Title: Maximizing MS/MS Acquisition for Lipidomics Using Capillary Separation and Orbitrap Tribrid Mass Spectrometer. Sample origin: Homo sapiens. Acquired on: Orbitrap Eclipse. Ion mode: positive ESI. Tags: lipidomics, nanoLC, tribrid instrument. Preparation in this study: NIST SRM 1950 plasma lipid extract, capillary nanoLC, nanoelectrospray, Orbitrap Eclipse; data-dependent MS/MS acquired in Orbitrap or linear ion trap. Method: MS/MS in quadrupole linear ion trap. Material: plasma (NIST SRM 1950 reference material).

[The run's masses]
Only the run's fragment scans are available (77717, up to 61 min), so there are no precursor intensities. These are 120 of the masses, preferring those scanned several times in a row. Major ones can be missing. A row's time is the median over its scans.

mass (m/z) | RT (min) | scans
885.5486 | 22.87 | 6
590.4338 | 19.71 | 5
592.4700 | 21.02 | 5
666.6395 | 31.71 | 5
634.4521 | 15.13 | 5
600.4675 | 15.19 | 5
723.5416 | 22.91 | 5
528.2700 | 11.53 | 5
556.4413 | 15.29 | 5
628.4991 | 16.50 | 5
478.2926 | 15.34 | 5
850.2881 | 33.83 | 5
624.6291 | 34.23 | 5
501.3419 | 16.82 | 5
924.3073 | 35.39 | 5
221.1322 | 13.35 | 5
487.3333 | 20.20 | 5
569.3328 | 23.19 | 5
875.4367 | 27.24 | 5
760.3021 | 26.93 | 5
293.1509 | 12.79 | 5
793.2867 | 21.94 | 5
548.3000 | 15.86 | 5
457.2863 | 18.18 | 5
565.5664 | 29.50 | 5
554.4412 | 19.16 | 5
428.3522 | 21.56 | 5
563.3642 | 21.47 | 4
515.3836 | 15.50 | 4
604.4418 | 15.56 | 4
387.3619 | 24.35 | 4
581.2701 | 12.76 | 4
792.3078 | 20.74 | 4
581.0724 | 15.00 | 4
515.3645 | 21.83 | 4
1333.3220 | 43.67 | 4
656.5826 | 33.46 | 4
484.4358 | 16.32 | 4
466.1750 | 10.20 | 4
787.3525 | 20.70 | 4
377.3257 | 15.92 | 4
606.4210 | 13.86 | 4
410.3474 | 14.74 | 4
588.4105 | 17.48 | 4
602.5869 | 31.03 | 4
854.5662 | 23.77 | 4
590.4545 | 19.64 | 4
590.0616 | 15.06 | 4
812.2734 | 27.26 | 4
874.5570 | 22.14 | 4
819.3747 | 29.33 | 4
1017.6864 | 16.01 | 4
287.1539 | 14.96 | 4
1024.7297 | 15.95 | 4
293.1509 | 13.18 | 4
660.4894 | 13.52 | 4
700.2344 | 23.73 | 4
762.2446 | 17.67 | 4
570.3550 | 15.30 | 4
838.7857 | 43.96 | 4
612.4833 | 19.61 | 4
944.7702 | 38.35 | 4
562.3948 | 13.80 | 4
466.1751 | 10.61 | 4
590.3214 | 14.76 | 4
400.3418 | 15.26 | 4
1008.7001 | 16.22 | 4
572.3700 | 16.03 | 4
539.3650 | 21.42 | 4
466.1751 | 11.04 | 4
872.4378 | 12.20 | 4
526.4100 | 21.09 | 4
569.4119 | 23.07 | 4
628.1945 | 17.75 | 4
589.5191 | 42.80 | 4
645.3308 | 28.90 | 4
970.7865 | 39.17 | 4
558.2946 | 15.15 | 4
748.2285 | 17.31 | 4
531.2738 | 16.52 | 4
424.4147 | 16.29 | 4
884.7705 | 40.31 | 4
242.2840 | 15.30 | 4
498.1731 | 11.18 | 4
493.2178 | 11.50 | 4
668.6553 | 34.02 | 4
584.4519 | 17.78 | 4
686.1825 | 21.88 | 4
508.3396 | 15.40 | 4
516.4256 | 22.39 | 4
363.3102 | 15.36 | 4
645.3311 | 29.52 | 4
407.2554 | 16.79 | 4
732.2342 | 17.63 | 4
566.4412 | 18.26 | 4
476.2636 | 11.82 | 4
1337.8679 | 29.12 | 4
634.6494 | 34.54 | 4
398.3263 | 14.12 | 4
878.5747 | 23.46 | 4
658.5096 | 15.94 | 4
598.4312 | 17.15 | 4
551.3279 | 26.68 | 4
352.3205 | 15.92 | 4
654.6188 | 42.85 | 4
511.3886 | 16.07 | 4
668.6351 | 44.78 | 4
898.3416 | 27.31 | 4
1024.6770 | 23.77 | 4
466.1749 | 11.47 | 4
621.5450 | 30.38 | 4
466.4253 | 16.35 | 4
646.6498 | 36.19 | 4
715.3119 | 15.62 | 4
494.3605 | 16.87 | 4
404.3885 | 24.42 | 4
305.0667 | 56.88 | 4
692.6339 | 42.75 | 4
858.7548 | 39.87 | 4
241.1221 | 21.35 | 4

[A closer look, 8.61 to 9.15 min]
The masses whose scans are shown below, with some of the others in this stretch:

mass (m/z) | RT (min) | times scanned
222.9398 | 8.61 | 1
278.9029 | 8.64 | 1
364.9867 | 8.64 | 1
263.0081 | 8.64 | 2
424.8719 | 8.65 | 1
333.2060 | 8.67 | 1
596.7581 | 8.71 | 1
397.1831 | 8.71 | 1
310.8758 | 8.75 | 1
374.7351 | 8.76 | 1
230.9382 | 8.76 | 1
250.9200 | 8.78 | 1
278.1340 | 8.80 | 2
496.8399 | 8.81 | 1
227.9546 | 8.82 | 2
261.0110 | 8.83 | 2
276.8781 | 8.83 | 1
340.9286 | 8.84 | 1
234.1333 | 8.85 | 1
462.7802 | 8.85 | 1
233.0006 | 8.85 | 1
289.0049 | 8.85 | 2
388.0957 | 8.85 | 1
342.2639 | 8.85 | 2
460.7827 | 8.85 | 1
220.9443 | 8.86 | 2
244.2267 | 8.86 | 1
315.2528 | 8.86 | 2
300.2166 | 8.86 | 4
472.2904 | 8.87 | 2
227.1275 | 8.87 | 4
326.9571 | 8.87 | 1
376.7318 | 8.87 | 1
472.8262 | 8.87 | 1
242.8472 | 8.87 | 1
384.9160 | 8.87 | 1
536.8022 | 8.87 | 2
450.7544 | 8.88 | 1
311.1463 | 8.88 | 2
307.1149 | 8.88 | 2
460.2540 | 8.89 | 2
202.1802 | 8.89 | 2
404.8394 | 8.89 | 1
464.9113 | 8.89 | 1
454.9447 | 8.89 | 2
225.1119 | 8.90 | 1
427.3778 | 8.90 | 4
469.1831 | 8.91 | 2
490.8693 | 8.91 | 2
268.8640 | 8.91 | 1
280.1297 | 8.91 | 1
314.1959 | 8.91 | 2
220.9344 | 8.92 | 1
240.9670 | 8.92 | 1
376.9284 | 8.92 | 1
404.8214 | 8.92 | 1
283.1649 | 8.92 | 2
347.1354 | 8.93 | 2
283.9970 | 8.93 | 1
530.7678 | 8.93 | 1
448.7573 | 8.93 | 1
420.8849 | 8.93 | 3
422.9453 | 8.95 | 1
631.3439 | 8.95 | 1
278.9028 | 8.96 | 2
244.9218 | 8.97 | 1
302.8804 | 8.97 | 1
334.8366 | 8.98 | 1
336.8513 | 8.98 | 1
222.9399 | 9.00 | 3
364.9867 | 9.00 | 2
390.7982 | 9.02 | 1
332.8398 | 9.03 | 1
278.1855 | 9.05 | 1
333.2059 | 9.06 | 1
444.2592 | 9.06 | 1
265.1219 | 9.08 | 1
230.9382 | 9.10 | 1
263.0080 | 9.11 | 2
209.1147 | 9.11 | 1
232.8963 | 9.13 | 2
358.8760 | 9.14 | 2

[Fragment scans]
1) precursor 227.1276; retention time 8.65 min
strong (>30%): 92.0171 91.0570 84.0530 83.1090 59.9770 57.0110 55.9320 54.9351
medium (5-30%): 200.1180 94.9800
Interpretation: The ion is C12H19O4+. A better scan would help confirm this. Some main peaks are unassigned, so the spectrum may be mixed.

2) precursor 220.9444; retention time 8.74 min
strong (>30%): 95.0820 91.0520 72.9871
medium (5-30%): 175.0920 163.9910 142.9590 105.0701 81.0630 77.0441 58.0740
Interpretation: Reads as siloxane background ion. A better scan would help confirm this.

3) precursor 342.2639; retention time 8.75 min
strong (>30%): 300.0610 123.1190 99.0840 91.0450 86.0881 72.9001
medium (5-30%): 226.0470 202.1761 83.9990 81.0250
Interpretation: Best ion formula, uncertain: C19H36NO4+. Some main peaks are unassigned, so the spectrum may be mixed.

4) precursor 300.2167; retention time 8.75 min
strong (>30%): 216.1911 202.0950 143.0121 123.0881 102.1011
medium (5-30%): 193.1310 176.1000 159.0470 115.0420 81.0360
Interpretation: The ion is C16H30NO4+. A better scan would help confirm this. Some main peaks are unassigned, so the spectrum may be mixed.

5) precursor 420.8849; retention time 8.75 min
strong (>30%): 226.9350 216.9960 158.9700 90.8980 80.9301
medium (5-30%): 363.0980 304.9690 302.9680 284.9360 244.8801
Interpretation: Reads as inorganic or metal-containing ion.

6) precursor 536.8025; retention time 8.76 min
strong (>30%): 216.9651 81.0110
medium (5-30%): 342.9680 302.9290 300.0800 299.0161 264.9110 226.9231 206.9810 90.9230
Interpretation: Reads as inorganic or metal-containing ion.

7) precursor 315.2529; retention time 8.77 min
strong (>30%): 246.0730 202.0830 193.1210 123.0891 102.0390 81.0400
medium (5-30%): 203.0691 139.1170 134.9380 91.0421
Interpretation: The ion is C18H35O4+. A better scan would help confirm this. Some main peaks are unassigned, so the spectrum may be mixed.

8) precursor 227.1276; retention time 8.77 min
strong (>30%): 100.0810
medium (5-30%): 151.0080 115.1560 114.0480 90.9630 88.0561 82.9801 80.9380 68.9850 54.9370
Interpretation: The ion is C12H19O4+. A better scan would help confirm this. Some main peaks are unassigned, so the spectrum may be mixed.

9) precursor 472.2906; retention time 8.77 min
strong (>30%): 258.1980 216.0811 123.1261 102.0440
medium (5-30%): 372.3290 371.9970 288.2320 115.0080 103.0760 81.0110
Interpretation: Unknown.

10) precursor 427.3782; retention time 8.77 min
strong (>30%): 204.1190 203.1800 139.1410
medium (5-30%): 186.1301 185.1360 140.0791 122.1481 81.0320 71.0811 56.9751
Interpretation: The ion is C26H51O4+. A better scan would help confirm this. Some main peaks are unassigned, so the spectrum may be mixed.

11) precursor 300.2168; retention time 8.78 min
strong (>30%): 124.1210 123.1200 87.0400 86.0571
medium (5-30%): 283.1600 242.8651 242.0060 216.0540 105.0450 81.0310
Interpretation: Best ion formula, uncertain: C16H30NO4+. Some main peaks are unassigned, so the spectrum may be mixed.

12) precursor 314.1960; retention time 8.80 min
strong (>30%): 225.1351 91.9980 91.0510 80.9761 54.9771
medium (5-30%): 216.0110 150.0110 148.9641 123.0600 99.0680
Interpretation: Best ion formula, uncertain: C16H28NO5+. Some main peaks are unassigned, so the spectrum may be mixed.

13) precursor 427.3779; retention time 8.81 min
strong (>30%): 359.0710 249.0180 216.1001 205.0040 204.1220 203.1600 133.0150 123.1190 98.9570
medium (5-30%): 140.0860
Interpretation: The ion is C26H51O4+. A better scan would help confirm this. Some main peaks are unassigned, so the spectrum may be mixed.

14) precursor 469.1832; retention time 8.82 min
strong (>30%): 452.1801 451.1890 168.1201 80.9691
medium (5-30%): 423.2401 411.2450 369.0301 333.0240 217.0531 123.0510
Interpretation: Best ion formula, uncertain: C24H30NaO8+.

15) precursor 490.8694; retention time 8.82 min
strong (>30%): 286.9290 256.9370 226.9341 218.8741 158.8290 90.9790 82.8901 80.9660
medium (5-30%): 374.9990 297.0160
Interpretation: Reads as inorganic or metal-containing ion.

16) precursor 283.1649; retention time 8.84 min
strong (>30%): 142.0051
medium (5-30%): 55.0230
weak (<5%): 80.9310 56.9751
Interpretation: Best ion formula, uncertain: C14H23N2O4+. A better scan would help confirm this.
Ranked candidates for C7H11NO2 [2M+H]+:
1-morpholin-4-ylprop-2-en-1-one, C=CC(=O)N1CCOCC1, p=0.24
not listed, p=0.76

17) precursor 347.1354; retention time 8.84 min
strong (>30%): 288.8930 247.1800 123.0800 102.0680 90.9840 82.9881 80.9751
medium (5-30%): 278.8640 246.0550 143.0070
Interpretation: No annotation.

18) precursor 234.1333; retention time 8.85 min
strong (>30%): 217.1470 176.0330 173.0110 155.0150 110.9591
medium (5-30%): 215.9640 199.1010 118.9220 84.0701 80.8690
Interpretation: Best ion formula, uncertain: C10H20NO5+. A better scan would help confirm this. Some main peaks are unassigned, so the spectrum may be mixed.

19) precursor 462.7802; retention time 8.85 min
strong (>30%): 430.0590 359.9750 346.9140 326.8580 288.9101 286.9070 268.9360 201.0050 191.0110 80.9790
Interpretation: Reads as inorganic or metal-containing ion.

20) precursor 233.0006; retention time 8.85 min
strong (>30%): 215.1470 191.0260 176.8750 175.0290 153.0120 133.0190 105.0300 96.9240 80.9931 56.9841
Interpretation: Unknown.

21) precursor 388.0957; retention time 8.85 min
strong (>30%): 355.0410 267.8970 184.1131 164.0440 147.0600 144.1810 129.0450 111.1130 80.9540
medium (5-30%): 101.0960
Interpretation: Unassigned.

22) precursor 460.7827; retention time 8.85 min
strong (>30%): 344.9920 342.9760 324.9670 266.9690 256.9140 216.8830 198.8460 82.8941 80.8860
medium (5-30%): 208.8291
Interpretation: Reads as inorganic or metal-containing ion.

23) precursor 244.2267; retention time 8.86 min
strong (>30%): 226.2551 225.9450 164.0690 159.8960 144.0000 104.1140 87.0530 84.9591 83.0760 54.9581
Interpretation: No confident match or formula.

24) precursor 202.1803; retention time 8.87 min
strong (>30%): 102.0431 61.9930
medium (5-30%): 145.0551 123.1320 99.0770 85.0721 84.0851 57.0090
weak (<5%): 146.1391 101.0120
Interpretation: Best ion formula, uncertain: C11H24NO2+. Some main peaks are unassigned, so the spectrum may be mixed.

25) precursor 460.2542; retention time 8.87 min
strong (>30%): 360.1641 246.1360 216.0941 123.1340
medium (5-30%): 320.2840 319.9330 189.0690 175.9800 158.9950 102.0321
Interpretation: Best ion formula, uncertain: C22H38NO9+. A better scan would help confirm this.

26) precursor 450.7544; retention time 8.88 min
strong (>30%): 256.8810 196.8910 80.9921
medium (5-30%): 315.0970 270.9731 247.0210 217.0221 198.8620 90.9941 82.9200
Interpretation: Reads as inorganic or metal-containing ion.

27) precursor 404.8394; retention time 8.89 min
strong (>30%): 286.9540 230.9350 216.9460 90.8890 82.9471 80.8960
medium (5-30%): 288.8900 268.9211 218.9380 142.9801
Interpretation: Reads as inorganic or metal-containing ion.

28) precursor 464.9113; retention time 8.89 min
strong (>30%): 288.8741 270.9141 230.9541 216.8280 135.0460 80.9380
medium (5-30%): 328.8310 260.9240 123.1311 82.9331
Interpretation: Reads as inorganic or metal-containing ion.

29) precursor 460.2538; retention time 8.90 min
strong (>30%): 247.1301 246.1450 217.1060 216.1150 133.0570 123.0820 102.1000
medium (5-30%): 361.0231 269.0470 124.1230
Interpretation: Best ion formula, uncertain: C22H38NO9+. Some main peaks are unassigned, so the spectrum may be mixed.

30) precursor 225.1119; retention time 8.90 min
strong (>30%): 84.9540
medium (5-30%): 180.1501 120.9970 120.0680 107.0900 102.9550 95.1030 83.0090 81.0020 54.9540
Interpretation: The ion is C12H17O4+. A better scan would help confirm this. Some main peaks are unassigned, so the spectrum may be mixed.

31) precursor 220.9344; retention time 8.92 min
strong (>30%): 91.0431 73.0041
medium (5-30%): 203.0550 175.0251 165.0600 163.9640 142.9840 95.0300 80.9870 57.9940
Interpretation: Reads as siloxane background ion. A better scan would help confirm this.

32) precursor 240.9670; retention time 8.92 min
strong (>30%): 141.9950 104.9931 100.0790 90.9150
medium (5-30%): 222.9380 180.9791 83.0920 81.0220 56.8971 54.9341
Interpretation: Probably not a sample metabolite as such: salt cluster ion, C4H3O4F3Na3+. A better scan would help confirm this.

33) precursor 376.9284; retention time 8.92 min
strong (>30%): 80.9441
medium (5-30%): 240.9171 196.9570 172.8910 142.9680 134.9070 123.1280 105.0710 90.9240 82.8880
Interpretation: Reads as inorganic or metal-containing ion.

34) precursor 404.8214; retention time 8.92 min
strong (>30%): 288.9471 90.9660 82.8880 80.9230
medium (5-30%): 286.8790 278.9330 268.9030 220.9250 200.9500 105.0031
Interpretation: Reads as inorganic or metal-containing ion.

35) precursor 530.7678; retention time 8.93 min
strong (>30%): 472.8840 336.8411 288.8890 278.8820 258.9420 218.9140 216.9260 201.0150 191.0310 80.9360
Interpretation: Reads as inorganic or metal-containing ion.

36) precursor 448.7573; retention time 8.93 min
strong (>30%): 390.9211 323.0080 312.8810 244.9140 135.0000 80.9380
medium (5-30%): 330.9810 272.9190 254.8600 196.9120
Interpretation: Reads as inorganic or metal-containing ion.

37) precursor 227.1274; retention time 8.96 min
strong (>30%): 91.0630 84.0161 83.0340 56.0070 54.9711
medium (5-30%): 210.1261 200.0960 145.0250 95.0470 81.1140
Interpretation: The ion is C12H19O4+. A better scan would help confirm this. Some main peaks are unassigned, so the spectrum may be mixed.

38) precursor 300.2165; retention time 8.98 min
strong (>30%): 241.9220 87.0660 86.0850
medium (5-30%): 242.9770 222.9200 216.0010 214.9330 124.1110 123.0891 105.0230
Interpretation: Best ion formula, uncertain: C16H30NO4+. A better scan would help confirm this. Some main peaks are unassigned, so the spectrum may be mixed.

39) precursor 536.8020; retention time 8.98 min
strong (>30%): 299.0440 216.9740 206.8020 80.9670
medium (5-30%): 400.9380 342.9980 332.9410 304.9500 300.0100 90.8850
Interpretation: Reads as inorganic or metal-containing ion.

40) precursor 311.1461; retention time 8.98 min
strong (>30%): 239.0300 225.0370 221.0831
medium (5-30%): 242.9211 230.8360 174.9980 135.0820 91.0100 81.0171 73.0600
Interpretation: Best ion formula, uncertain: C14H24NaO6+. Some main peaks are unassigned, so the spectrum may be mixed.

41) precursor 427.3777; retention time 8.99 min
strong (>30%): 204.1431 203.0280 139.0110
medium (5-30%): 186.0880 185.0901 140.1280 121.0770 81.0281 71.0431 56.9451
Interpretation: Best ion formula, uncertain: C26H51O4+. A better scan would help confirm this. Some main peaks are unassigned, so the spectrum may be mixed.

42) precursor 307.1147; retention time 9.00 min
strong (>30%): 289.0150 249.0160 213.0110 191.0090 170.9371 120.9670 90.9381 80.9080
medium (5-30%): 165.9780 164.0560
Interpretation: Unassigned.

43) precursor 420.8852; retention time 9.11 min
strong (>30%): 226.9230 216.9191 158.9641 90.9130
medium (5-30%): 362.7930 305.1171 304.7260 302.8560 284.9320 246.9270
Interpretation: Reads as inorganic or metal-containing ion.

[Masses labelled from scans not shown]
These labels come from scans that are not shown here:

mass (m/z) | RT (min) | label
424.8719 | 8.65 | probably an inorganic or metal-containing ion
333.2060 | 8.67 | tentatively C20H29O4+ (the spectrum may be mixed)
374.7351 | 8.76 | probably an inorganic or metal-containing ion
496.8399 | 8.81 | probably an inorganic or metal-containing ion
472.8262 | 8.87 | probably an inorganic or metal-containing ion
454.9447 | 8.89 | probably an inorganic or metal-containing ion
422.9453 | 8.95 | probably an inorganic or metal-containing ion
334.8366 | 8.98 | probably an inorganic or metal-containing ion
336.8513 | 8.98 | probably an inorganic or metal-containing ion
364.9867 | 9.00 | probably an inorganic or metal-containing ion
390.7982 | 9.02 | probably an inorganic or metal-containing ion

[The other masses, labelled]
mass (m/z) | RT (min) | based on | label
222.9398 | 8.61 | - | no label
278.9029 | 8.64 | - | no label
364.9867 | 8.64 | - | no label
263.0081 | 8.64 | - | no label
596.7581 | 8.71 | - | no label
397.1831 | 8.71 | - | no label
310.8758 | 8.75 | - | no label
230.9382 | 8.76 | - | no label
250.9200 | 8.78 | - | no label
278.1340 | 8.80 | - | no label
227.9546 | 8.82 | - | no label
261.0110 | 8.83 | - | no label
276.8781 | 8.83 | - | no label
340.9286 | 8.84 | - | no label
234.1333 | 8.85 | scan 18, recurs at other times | tentatively C10H20NO5+ (the spectrum may be mixed) (perhaps background, or a peak's tail)
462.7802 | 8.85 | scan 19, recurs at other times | probably an inorganic or metal-containing ion (perhaps background, or a peak's tail)
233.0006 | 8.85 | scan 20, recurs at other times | no label (perhaps background, or a peak's tail)
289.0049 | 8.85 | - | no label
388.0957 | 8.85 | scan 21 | no label
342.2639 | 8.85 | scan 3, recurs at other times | tentatively C19H36NO4+ (the spectrum may be mixed) (perhaps background, or a peak's tail)
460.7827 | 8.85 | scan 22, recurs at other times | probably an inorganic or metal-containing ion (perhaps background, or a peak's tail)
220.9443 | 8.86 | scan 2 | probably a siloxane background ion
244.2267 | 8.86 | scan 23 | no label
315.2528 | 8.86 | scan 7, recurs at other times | probably C18H35O4+ (the spectrum may be mixed) (perhaps background, or a peak's tail)
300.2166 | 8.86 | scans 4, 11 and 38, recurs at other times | probably C16H30NO4+ (the spectrum may be mixed) (perhaps background, or a peak's tail)
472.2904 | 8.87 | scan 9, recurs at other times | no label (perhaps background, or a peak's tail)
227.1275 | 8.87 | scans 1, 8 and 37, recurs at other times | probably C12H19O4+ (the spectrum may be mixed) (perhaps background, or a peak's tail)
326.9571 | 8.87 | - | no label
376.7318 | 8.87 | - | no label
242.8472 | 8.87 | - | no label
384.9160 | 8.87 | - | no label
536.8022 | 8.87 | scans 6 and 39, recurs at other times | probably an inorganic or metal-containing ion (perhaps background, or a peak's tail)
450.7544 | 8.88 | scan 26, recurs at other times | probably an inorganic or metal-containing ion (perhaps background, or a peak's tail)
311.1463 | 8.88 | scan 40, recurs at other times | tentatively C14H24NaO6+ (the spectrum may be mixed) (perhaps background, or a peak's tail)
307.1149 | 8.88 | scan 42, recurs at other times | no label (perhaps background, or a peak's tail)
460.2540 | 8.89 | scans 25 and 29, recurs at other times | tentatively C22H38NO9+ (perhaps background, or a peak's tail)
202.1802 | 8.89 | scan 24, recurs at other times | tentatively C11H24NO2+ (the spectrum may be mixed) (perhaps background, or a peak's tail)
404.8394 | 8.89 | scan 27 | probably an inorganic or metal-containing ion
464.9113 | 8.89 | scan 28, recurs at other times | probably an inorganic or metal-containing ion (perhaps background, or a peak's tail)
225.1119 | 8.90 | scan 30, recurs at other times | probably C12H17O4+ (the spectrum may be mixed) (perhaps background, or a peak's tail)
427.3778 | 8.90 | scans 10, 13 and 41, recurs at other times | probably C26H51O4+ (the spectrum may be mixed) (perhaps background, or a peak's tail)
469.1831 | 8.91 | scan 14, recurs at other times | tentatively C24H30NaO8+ (perhaps background, or a peak's tail)
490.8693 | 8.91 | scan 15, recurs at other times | probably an inorganic or metal-containing ion (perhaps background, or a peak's tail)
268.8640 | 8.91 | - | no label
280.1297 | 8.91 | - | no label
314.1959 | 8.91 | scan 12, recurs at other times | tentatively C16H28NO5+ (the spectrum may be mixed) (perhaps background, or a peak's tail)
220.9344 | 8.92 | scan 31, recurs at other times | probably a siloxane background ion (perhaps background, or a peak's tail)
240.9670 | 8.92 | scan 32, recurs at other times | probably a salt cluster ion (perhaps background, or a peak's tail)
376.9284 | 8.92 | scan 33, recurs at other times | probably an inorganic or metal-containing ion (perhaps background, or a peak's tail)
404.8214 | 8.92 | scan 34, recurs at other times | probably an inorganic or metal-containing ion (perhaps background, or a peak's tail)
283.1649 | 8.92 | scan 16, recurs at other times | tentatively C14H23N2O4+ (perhaps background, or a peak's tail)
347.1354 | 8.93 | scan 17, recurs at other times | no label (perhaps background, or a peak's tail)
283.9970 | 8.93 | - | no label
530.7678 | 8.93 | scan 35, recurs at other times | probably an inorganic or metal-containing ion (perhaps background, or a peak's tail)
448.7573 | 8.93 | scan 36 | probably an inorganic or metal-containing ion
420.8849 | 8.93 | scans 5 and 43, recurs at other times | probably an inorganic or metal-containing ion (perhaps background, or a peak's tail)
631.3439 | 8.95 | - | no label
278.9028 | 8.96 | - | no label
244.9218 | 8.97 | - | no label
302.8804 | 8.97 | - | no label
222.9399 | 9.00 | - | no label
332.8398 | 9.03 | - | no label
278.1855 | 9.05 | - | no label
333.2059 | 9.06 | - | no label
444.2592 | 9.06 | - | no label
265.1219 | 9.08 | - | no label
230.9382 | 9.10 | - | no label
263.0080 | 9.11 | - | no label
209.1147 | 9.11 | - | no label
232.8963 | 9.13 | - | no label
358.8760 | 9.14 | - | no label